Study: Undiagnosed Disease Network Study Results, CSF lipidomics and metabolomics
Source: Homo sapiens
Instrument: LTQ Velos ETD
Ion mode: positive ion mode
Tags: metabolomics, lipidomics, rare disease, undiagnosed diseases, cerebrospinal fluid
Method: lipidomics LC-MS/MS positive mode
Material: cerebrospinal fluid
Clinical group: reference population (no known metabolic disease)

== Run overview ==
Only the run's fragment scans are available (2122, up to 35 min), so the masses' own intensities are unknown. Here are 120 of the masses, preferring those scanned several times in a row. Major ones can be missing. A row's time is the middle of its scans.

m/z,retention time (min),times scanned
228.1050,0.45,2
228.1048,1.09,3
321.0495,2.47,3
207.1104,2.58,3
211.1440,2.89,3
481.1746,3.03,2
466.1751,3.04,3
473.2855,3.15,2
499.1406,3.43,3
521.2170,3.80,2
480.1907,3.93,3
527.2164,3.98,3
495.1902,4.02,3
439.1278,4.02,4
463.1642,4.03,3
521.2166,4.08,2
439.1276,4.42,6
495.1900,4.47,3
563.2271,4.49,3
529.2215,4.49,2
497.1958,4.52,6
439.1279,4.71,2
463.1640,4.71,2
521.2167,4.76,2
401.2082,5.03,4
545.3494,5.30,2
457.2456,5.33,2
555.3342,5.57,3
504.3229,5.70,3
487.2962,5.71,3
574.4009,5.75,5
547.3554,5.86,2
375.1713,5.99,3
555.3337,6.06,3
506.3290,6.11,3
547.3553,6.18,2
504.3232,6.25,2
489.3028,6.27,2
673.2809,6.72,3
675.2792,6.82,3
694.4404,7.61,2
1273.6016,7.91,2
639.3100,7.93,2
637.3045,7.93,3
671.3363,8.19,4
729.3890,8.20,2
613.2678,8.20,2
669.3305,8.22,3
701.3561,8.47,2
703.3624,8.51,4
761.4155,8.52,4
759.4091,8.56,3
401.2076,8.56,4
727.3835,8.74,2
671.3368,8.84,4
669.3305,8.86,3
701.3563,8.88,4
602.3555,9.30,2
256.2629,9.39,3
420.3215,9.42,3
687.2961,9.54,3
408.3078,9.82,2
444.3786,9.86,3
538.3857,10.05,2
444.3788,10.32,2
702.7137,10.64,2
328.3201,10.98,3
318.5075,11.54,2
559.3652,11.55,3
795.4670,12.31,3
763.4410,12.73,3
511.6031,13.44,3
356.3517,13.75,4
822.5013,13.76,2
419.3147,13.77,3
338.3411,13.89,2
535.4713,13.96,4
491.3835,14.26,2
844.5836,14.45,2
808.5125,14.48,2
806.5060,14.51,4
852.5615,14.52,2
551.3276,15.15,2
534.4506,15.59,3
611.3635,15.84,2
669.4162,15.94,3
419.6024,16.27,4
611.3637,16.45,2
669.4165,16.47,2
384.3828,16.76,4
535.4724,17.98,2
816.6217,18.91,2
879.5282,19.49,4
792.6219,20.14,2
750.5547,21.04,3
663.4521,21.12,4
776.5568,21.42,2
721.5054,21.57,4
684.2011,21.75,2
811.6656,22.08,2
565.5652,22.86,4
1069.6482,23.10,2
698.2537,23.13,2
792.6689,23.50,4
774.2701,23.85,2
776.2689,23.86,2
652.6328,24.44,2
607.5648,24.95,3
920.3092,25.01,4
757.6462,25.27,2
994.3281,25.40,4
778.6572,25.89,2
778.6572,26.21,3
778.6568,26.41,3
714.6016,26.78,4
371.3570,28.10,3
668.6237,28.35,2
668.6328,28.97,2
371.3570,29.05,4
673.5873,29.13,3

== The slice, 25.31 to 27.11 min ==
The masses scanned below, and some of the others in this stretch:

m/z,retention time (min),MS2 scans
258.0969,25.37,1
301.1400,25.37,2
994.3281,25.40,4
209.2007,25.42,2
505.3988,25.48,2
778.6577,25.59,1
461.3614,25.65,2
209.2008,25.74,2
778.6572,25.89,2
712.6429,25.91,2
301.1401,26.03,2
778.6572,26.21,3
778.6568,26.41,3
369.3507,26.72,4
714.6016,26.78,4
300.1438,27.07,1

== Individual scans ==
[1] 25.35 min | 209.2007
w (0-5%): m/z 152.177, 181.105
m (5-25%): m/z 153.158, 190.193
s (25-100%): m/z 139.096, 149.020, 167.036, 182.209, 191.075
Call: Composition C13H25N2+; not identified further. A better scan would help confirm this. Much of the strong signal is not assigned to this ion.

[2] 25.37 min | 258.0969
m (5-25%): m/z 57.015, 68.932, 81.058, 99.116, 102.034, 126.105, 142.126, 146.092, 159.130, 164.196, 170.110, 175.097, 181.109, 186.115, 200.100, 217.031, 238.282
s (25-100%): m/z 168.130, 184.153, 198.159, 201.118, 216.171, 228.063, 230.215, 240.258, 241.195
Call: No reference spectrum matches. Formula: undetermined. Small ions: 102.034 C7H4N+, 99.116 C7H15+.

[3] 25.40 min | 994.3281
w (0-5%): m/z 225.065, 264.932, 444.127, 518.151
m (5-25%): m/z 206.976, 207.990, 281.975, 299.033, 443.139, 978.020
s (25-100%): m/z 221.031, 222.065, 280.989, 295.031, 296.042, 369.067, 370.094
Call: Likely siloxane background ion. A better scan would help confirm this.

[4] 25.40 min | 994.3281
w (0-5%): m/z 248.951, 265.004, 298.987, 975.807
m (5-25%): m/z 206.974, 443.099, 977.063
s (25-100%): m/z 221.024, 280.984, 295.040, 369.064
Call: Likely siloxane background ion. A better scan would help confirm this.

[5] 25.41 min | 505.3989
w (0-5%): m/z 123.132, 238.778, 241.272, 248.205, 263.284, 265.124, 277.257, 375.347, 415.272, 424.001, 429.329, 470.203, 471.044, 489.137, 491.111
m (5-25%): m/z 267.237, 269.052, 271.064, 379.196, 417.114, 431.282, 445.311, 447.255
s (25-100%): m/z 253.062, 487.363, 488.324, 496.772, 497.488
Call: Ion formula probably C30H53N2O4+. A better scan would help confirm this.

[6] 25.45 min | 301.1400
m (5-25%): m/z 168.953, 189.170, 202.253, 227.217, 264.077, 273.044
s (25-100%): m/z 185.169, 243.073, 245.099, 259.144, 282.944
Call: Composition C16H22NaO4+; not identified further. Another ion of the same compound would help confirm this.

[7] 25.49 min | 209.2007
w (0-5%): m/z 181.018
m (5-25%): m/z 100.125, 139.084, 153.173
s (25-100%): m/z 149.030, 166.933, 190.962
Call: Composition C13H25N2+; not identified further. A better scan would help confirm this. Much of the strong signal is not assigned to this ion.

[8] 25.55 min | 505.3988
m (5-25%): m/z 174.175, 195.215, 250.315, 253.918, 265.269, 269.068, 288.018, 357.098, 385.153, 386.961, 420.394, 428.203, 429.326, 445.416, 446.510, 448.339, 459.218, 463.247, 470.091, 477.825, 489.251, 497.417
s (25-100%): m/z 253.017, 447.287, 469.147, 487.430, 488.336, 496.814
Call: Ion formula probably C30H53N2O4+. A better scan would help confirm this.

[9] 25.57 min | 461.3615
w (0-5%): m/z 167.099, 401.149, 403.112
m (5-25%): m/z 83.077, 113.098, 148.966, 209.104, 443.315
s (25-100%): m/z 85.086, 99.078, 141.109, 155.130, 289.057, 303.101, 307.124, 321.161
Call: Composition C29H49O4+; not identified further. A better scan would help confirm this. Much of the strong signal is not assigned to this ion.

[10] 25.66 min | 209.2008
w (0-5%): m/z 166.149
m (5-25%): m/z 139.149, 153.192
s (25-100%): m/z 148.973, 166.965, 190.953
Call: Composition C13H25N2+; not identified further. A better scan would help confirm this. Much of the strong signal is not assigned to this ion.

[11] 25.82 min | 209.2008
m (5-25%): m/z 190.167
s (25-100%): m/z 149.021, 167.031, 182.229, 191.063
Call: Composition C13H25N2+; not identified further. A better scan would help confirm this. Much of the strong signal is not assigned to this ion.

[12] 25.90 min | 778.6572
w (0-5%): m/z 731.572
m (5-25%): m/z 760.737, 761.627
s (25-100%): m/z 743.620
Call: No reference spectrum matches. Formula: undetermined. Mass differences fit NH3 to 761.627, H2O + NH3 to 743.620.

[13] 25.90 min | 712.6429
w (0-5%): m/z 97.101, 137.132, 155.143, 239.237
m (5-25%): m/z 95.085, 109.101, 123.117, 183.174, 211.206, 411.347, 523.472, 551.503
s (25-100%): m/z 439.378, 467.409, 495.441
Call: Level 3: TG 40:0 | C43H82O6 | [M+NH4]+.
Assigned peaks:
  95.085 C7H11+
  97.101 C7H13+
  109.101 C8H13+
  123.117 C9H15+
  183.174 C12H23O+
  211.206 C14H27O+
  239.237 C16H31O+
  411.347 C25H47O4+
  439.378 C27H51O4+
  467.409 C29H55O4+
  495.441 C31H59O4+
  523.472 C33H63O4+
  551.503 C35H67O4+

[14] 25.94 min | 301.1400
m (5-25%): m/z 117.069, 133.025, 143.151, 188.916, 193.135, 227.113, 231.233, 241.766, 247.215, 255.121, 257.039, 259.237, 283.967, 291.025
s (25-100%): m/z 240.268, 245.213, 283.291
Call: Composition C16H22NaO4+; not identified further. Another ion of the same compound would help confirm this.

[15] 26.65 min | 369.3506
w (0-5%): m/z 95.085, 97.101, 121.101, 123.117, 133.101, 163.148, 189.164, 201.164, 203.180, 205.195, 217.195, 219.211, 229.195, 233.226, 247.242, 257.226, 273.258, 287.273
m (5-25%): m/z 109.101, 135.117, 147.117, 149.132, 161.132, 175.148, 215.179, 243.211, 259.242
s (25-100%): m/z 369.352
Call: Composition C27H45+; not identified further. Likely class: Steroids and steroid derivatives.
Assigned peaks:
  95.085 C7H11+
  97.101 C7H13+
  109.101 C8H13+
  121.101 C9H13+
  123.117 C9H15+
  133.101 C10H13+
  135.117 C10H15+
  147.117 C11H15+
  149.132 C11H17+
  161.132 C12H17+
  163.148 C12H19+
  175.148 C13H19+
  189.164 C14H21+
  201.164 C15H21+
  203.180 C15H23+
  205.195 C15H25+
  215.179 C16H23+
  217.195 C16H25+
  219.211 C16H27+
  229.195 C17H25+
  233.226 C17H29+
  243.211 C18H27+
  247.242 C18H31+
  257.226 C19H29+
  259.242 C19H31+
  273.258 C20H33+ loss of C7H12
  287.273 C21H35+ loss of C6H10
  369.352 C27H45+ precursor

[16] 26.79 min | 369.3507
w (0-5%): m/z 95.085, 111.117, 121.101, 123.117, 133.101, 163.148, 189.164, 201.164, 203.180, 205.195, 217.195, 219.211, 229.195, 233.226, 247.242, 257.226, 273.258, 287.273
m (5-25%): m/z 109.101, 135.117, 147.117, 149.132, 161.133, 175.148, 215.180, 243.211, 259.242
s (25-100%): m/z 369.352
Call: Composition C27H45+; not identified further.
Assigned peaks:
  95.085 C7H11+
  109.101 C8H13+
  111.117 C8H15+
  121.101 C9H13+
  123.117 C9H15+
  133.101 C10H13+
  135.117 C10H15+
  147.117 C11H15+
  149.132 C11H17+
  161.133 C12H17+
  163.148 C12H19+
  175.148 C13H19+
  189.164 C14H21+
  201.164 C15H21+
  203.180 C15H23+
  205.195 C15H25+
  215.180 C16H23+
  217.195 C16H25+
  219.211 C16H27+
  229.195 C17H25+
  233.226 C17H29+
  243.211 C18H27+
  247.242 C18H31+
  257.226 C19H29+
  259.242 C19H31+
  273.258 C20H33+ loss of C7H12
  287.273 C21H35+ loss of C6H10
  369.352 C27H45+ precursor

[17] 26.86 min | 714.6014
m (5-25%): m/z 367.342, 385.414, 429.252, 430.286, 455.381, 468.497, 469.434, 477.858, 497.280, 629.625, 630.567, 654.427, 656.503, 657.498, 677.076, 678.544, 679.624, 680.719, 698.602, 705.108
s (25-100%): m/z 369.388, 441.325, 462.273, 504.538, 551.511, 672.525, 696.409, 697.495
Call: Ion formula probably C45H80NO5+. A better scan would help confirm this.

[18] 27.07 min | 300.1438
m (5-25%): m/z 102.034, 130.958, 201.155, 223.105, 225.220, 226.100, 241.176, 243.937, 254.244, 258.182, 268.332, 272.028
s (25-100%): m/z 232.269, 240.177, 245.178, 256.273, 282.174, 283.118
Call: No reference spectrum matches. Formula: undetermined. Mass differences fit NH3 to 283.118. Small ions: 102.034 C7H4N+.

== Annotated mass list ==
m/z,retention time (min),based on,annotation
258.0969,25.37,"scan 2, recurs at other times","unknown (perhaps background, or a peak's tail)"
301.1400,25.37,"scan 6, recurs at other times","probably C16H22NaO4+ (perhaps background, or a peak's tail)"
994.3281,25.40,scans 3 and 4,probably a siloxane background ion
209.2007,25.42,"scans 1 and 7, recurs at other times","probably C13H25N2+ (the spectrum may be mixed) (perhaps background, or a peak's tail)"
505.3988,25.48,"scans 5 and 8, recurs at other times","tentatively C30H53N2O4+ (perhaps background, or a peak's tail)"
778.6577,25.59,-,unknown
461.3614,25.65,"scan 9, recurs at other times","probably C29H49O4+ (the spectrum may be mixed) (perhaps background, or a peak's tail)"
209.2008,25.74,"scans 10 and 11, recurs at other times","probably C13H25N2+ (the spectrum may be mixed) (perhaps background, or a peak's tail)"
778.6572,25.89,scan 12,unknown
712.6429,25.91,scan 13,"TG 40:0, C43H82O6 [M+NH4]+"
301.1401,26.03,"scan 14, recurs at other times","probably C16H22NaO4+ (perhaps background, or a peak's tail)"
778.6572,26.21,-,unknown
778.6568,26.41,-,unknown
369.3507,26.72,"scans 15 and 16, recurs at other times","C27H45+ (perhaps background, or a peak's tail)"
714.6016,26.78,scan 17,tentatively C45H80NO5+
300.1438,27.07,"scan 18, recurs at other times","unknown (perhaps background, or a peak's tail)"